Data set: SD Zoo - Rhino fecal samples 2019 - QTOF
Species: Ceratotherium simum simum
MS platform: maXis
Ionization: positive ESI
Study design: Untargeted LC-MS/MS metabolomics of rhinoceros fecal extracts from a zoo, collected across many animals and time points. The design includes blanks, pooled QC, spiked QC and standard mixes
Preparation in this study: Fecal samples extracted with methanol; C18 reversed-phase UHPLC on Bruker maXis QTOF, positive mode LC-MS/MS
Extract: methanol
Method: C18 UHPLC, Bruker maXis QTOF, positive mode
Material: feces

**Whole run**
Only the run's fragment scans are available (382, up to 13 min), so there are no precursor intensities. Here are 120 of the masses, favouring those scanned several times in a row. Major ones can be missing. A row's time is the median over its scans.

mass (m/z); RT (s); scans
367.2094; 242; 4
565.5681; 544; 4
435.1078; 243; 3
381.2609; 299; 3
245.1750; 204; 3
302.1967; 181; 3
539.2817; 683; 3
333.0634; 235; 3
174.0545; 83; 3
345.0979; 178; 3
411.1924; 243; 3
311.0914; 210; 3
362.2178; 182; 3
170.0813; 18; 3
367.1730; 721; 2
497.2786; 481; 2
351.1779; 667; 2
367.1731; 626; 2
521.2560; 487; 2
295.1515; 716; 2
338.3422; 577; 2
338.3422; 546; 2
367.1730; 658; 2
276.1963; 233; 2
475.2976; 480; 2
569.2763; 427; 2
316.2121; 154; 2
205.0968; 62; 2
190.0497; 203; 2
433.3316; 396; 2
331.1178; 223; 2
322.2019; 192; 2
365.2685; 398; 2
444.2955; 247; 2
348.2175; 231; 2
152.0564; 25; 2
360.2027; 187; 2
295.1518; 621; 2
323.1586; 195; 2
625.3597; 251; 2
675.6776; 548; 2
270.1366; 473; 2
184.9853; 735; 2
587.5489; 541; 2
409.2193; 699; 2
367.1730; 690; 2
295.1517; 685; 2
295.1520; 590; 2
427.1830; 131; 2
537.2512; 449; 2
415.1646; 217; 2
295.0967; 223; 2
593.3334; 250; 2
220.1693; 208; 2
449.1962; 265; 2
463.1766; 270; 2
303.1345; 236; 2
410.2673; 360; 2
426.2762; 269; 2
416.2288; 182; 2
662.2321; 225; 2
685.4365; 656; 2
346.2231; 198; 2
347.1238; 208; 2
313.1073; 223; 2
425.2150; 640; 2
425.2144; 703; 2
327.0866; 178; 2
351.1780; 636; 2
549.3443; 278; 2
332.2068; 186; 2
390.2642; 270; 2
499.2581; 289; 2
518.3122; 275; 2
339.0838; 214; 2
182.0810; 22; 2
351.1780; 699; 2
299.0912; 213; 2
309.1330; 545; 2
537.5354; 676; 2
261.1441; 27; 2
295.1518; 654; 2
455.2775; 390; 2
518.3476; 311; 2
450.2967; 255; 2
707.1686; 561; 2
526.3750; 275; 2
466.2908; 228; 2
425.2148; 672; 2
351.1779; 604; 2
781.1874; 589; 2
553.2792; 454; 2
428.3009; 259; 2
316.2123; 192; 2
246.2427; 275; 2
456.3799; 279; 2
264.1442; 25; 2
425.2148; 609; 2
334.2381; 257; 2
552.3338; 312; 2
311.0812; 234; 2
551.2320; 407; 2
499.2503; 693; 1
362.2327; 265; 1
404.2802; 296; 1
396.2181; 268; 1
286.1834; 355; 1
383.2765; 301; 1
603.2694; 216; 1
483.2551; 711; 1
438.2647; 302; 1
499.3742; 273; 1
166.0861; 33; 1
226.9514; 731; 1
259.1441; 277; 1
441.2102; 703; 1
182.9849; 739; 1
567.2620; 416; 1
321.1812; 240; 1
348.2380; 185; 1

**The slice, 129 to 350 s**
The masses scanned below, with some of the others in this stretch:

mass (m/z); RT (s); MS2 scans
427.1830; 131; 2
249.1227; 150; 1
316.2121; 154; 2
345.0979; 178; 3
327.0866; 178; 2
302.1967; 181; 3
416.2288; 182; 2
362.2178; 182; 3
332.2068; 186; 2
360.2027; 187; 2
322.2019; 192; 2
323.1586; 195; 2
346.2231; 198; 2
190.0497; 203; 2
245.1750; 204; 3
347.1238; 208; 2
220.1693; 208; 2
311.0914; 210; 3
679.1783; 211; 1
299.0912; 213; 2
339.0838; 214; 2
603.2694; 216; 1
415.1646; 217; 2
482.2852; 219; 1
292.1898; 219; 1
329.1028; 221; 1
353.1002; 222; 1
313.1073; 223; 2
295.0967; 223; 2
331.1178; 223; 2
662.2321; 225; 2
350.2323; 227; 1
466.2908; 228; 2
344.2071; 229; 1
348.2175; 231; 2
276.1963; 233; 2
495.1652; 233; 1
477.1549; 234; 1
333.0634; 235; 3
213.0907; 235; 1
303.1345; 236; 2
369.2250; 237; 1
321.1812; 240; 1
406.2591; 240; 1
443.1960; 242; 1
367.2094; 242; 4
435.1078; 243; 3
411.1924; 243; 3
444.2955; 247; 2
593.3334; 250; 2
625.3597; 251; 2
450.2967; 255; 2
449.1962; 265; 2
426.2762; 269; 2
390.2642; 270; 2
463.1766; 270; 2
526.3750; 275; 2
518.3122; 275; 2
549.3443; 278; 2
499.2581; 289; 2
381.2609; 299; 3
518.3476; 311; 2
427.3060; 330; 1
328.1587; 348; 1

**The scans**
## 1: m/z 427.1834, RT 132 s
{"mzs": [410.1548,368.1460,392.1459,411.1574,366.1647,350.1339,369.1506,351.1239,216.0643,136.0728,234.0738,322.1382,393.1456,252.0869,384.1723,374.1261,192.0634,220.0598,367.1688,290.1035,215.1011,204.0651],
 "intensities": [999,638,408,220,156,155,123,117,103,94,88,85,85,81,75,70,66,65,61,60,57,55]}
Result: Precursor loses H2O + NH3 to 392.1459. Candidate ion formulas, none certain: C18H27N4O8+, score 0.10.

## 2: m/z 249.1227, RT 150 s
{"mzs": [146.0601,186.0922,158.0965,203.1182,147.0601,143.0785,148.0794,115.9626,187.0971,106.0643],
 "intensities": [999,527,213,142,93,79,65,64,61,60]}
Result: Ion formula probably C13H17N2O3+.
Peaks: 203.1182 = C12H15N2O+ | 158.0965 = C11H12N+ | 146.0601 = C9H8NO+ | 106.0643 = C7H8N+

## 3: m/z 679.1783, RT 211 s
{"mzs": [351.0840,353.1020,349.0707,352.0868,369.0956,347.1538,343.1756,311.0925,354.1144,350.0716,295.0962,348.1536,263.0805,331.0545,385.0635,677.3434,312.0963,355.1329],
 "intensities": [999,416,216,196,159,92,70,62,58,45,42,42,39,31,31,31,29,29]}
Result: Ion formula probably C36H32NaO12+.
Peaks: 353.1020 = C20H17O6+ | 351.0840 = C18H16NaO6+ | 349.0707 = C20H13O6+ | 295.0962 = C18H15O4+

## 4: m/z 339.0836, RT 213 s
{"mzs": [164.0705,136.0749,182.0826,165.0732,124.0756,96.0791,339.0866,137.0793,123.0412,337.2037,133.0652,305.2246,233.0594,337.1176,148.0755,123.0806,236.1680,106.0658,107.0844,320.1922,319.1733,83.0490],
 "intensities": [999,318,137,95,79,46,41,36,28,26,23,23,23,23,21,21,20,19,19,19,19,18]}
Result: Fragments with one fitting formula: 124.0756 C7H10NO+.

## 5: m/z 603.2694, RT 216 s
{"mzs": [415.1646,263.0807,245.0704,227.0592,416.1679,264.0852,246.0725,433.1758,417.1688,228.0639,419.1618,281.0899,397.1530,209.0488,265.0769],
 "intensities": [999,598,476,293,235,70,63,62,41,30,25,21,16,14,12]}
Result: Candidate ion formulas, none certain: C34H39N2O8+, score 0.10.

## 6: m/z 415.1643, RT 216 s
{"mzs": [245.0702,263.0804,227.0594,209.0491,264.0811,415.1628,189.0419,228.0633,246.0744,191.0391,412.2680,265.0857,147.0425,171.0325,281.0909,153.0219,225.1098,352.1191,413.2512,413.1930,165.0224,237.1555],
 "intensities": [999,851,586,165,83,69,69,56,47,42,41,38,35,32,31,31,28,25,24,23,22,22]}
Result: Candidate ion formulas, none certain: C17H27N4O6S+, score 0.10.

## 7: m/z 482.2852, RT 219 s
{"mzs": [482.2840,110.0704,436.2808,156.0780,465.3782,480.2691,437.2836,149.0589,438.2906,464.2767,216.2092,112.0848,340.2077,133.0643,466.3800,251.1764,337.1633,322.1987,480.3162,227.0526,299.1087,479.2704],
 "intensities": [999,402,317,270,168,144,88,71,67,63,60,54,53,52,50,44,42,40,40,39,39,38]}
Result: Ion formula probably C24H40N3O7+. A better scan would help confirm this.
Peaks: 482.2840 = C24H40N3O7+ precursor | 464.2767 = C24H38N3O6+ | 436.2808 = C23H38N3O5+ | 340.2077 = C13H30N3O7+ | 337.1633 = C18H25O6+ | 149.0589 = C9H9O2+ | 133.0643 = C9H9O+ | 110.0704 = C5H8N3+

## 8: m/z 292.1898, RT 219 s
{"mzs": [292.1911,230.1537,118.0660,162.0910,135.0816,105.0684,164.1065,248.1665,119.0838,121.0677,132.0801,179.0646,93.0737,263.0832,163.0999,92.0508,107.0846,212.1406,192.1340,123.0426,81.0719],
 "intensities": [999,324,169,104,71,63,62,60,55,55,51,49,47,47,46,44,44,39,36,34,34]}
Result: Ion formula probably C17H26NO3+.

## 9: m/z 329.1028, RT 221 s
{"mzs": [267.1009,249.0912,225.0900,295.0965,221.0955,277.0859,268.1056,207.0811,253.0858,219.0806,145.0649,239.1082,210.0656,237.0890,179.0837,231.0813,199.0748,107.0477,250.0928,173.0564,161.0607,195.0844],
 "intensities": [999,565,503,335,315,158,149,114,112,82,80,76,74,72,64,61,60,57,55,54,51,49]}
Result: C18H17O6+; most likely C18H16O6 as [M+H]+. No structure assigned.
Peaks: 267.1009 = C17H15O3+ | 253.0858 = C16H13O3+ | 249.0912 = C17H13O2+ | 225.0900 = C15H13O2+ | 221.0955 = C16H13O+ | 219.0806 = C16H11O+ | 207.0811 = C15H11O+ | 199.0748 = C13H11O2+ | 145.0649 = C10H9O+

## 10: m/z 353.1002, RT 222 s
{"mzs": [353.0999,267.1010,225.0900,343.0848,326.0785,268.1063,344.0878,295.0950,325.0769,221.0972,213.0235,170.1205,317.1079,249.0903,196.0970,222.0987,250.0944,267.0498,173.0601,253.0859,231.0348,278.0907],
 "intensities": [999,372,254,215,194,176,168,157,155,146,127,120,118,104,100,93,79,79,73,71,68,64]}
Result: Ion formula probably C18H18NaO6+. A better scan would help confirm this.

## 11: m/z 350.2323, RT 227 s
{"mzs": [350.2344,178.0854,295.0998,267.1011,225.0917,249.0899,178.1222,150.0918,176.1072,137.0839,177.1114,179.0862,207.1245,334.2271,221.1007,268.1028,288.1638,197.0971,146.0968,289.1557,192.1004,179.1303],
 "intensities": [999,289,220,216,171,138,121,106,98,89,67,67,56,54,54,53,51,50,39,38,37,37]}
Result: Fragments with one fitting formula: 150.0918 C9H12NO+, 146.0968 C10H12N+.

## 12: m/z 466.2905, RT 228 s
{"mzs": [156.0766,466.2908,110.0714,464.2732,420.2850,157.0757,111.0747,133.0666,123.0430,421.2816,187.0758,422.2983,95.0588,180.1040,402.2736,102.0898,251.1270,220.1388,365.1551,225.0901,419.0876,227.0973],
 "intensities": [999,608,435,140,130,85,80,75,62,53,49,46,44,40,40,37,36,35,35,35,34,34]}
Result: Ion formula probably C24H40N3O6+.
Peaks: 466.2908 = C24H40N3O6+ precursor | 420.2850 = C23H38N3O4+ | 402.2736 = C23H36N3O3+ | 187.0758 = C12H11O2+ | 157.0757 = C10H9N2+ | 156.0766 = C6H10N3O2+ | 123.0430 = C7H7O2+ | 110.0714 = C5H8N3+

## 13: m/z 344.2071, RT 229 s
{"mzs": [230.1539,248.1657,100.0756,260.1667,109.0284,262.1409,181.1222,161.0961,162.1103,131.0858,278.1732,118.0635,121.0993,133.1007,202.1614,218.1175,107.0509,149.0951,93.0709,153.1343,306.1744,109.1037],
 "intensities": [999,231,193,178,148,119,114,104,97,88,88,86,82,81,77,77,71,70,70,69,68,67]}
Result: C17H30NO6+; most likely C17H29NO6 as [M+H]+. No structure assigned. A better scan would help confirm this.
Peaks: 230.1539 = C15H20NO+ | 181.1222 = C11H17O2+ | 161.0961 = C11H13O+ | 149.0951 = C10H13O+ | 133.1007 = C10H13+ | 131.0858 = C10H11+ | 109.0284 = C6H5O2+ | 100.0756 = C5H10NO+

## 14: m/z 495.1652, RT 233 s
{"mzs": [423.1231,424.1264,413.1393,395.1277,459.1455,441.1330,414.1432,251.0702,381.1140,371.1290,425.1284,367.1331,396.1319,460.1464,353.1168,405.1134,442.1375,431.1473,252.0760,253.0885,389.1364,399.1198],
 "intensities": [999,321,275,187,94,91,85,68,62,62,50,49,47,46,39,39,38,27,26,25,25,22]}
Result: Ion formula probably C27H27O9+.
Peaks: 441.1330 = C27H21O6+ | 423.1231 = C27H19O5+ | 413.1393 = C26H21O5+ | 395.1277 = C26H19O4+ | 371.1290 = C24H19O4+ | 367.1331 = C25H19O3+ | 251.0702 = C16H11O3+

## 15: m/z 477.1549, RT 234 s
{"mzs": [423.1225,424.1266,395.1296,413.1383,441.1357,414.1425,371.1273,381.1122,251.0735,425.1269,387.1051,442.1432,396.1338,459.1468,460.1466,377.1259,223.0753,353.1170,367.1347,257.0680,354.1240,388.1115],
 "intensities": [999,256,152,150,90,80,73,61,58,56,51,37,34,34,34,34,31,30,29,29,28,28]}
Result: Ion formula probably C27H25O8+. A better scan would help confirm this.
Peaks: 423.1225 = C27H19O5+ | 413.1383 = C26H21O5+ | 387.1051 = C20H19O8+ | 381.1122 = C25H17O4+ | 371.1273 = C24H19O4+

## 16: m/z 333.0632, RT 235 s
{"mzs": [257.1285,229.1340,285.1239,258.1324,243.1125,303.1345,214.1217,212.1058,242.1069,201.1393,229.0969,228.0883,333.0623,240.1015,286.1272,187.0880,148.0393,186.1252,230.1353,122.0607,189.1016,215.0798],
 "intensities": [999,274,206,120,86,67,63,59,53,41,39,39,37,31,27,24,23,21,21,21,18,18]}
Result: Ion formula C12H14N4NaO4S+; adduct and structure open. Another ion of the same compound would help confirm this. Some main peaks are unassigned, so the spectrum may be mixed.

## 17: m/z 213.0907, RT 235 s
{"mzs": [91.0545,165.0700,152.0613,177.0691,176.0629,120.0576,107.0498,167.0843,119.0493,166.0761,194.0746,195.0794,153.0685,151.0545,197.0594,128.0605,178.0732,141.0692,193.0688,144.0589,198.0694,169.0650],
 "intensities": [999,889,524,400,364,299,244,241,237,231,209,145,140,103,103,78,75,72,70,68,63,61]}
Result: C14H13O2+; most likely C14H12O2 as [M+H]+. No structure assigned.
Peaks: 197.0594 = C13H9O2+ | 195.0794 = C14H11O+ | 177.0691 = C14H9+ | 169.0650 = C12H9O+ | 167.0843 = C13H11+ | 165.0700 = C13H9+ | 152.0613 = C12H8+• | 151.0545 = C12H7+ | 141.0692 = C11H9+ | 120.0576 = C8H8O+• | 119.0493 = C8H7O+ | 107.0498 = C7H7O+ | 91.0545 = C7H7+
Structure candidates for C14H12O2 [M+H]+, most likely first: 3-[(E)-2-(4-hydroxyphenyl)ethenyl]phenol, Oc1ccc(C=Cc2cccc(O)c2)cc1, p=0.08 | stilbene-4,4'-diol, Oc1ccc(C=Cc2ccc(O)cc2)cc1, p=0.07 | other, p=0.85

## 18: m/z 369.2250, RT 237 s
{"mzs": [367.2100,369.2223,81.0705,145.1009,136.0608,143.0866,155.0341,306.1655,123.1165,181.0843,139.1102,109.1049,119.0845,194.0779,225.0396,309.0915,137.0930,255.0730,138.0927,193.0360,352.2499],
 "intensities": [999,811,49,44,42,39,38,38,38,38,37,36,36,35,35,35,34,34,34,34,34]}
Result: Ion formula probably C18H34NaO6+. A better scan would help confirm this.

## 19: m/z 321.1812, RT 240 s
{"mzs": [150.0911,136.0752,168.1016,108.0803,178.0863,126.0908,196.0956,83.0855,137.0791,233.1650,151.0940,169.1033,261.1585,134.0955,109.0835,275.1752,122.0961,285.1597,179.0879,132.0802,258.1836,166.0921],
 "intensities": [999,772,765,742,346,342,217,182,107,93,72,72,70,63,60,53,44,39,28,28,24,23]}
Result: C17H25N2O4+; most likely C17H24N2O4 as [M+H]+. No structure assigned.
Peaks: 275.1752 = C16H23N2O2+ | 261.1585 = C15H21N2O2+ | 233.1650 = C14H21N2O+ | 196.0956 = C10H14NO3+ | 178.0863 = C10H12NO2+ | 168.1016 = C9H14NO2+ | 150.0911 = C9H12NO+ | 136.0752 = C8H10NO+ | 134.0955 = C9H12N+ | 126.0908 = C7H12NO+ | 122.0961 = C8H12N+ | 108.0803 = C7H10N+ | 83.0855 = C6H11+

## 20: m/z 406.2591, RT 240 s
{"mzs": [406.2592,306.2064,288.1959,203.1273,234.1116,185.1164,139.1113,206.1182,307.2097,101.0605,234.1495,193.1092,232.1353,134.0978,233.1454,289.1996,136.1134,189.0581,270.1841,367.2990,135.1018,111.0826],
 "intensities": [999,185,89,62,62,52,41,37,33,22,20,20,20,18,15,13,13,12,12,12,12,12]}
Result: Ion formula probably C23H36NO5+.
Peaks: 406.2592 = C23H36NO5+ precursor | 306.2064 = C18H28NO3+ | 288.1959 = C18H26NO2+ | 270.1841 = C18H24NO+ | 234.1495 = C14H20NO2+ | 234.1116 = C13H16NO3+ | 206.1182 = C12H16NO2+ | 203.1273 = C10H19O4+ | 193.1092 = C11H15NO2+• | 185.1164 = C10H17O3+ | 139.1113 = C9H15O+ | 135.1018 = C6H15O3+ | 101.0605 = C5H9O2+

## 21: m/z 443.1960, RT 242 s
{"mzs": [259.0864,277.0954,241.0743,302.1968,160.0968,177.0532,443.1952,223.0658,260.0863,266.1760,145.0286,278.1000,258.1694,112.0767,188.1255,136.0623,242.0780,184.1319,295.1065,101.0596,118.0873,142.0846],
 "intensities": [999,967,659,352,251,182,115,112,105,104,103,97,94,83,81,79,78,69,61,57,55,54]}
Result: Fragments with one fitting formula: 160.0968 C7H14NO3+, 101.0596 C5H9O2+. Candidate ion formulas, none certain: C19H31N4O6S+, score 0.11.

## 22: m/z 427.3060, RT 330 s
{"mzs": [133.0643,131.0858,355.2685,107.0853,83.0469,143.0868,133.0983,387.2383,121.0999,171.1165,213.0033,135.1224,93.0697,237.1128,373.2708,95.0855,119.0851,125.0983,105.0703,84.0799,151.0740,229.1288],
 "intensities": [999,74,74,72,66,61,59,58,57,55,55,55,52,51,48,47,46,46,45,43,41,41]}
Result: Fragments with one fitting formula: 171.1165 C13H15+, 131.0858 C10H11+, 107.0853 C8H11+, 93.0697 C7H9+.

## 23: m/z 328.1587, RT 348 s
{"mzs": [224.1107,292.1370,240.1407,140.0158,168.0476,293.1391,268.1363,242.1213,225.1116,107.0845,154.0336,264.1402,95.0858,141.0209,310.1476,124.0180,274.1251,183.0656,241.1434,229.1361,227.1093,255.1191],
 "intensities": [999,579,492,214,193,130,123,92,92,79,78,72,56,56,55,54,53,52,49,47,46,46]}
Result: Ion formula probably C16H26NO4S+.
Peaks: 310.1476 = C16H24NO3S+ | 292.1370 = C16H22NO2S+ | 274.1251 = C16H20NOS+ | 268.1363 = C14H22NO2S+ | 264.1402 = C15H22NOS+ | 242.1213 = C12H20NO2S+ | 240.1407 = C13H22NOS+ | 227.1093 = C12H19O2S+ | 224.1107 = C12H18NOS+ | 183.0656 = C9H11O4+ | 168.0476 = C8H10NOS+ | 140.0158 = C6H6NOS+ | 107.0845 = C8H11+ | 95.0858 = C7H11+

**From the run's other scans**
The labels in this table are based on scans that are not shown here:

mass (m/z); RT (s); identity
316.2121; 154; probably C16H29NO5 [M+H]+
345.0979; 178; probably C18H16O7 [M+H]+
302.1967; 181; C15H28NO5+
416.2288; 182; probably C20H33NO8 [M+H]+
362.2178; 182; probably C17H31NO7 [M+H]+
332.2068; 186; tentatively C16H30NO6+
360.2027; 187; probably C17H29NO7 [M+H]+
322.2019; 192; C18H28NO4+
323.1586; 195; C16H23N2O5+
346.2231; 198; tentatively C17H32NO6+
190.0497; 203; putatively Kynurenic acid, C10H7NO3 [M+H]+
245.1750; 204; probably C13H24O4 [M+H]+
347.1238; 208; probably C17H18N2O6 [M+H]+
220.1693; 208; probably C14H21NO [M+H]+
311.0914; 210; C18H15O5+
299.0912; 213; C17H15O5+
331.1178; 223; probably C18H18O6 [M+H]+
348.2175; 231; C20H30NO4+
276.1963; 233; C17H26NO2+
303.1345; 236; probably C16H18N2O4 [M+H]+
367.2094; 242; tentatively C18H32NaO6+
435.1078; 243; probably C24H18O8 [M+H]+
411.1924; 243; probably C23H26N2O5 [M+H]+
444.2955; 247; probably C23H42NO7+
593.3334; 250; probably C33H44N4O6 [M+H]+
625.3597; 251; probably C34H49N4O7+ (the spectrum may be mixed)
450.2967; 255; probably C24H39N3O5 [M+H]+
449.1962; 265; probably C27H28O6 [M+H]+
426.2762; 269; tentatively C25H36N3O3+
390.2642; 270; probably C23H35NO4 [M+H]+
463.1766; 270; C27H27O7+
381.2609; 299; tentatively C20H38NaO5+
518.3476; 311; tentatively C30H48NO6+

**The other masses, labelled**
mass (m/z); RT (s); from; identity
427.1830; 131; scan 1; unknown
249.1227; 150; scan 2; tentatively C13H17N2O3+
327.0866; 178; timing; probably [M+H-H2O]+ of the molecule that gives 345.0979 (C18H16O7)
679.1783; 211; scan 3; tentatively C36H32NaO12+
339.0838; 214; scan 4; unknown
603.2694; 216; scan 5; unknown
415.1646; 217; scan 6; unknown
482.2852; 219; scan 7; tentatively C24H40N3O7+
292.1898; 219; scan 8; tentatively C17H26NO3+
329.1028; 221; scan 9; probably C18H16O6 [M+H]+
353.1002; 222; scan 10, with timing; probably [M+Na]+ of the molecule that gives 331.1178 (C18H18O6)
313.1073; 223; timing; probably [M+H-H2O]+ of the molecule that gives 331.1178 (C18H18O6)
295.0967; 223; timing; probably [M+H-2H2O]+ of the molecule that gives 331.1178 (C18H18O6)
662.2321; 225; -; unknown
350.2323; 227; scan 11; unknown
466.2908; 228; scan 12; tentatively C24H40N3O6+
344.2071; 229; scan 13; probably C17H29NO6 [M+H]+
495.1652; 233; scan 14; tentatively C27H27O9+
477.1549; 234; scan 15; tentatively C27H25O8+
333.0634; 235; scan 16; probably C12H14N4NaO4S+ (the spectrum may be mixed)
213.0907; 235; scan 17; probably C14H12O2 [M+H]+
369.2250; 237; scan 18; tentatively C18H34NaO6+
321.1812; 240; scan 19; probably C17H24N2O4 [M+H]+
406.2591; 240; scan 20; tentatively C23H36NO5+
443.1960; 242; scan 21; unknown
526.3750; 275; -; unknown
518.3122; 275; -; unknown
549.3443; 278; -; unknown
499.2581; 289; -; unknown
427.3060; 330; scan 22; unknown
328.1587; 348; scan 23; tentatively C16H26NO4S+

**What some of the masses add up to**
- At 178 s, 2 masses probably come from one molecule, C18H16O7: 345.0979 [M+H]+ and 327.0866 [M+H-H2O]+.
- At 223 s, 4 masses probably come from one molecule, C18H18O6: 331.1178 [M+H]+, 353.1002 [M+Na]+, 313.1073 [M+H-H2O]+ and 295.0967 [M+H-2H2O]+.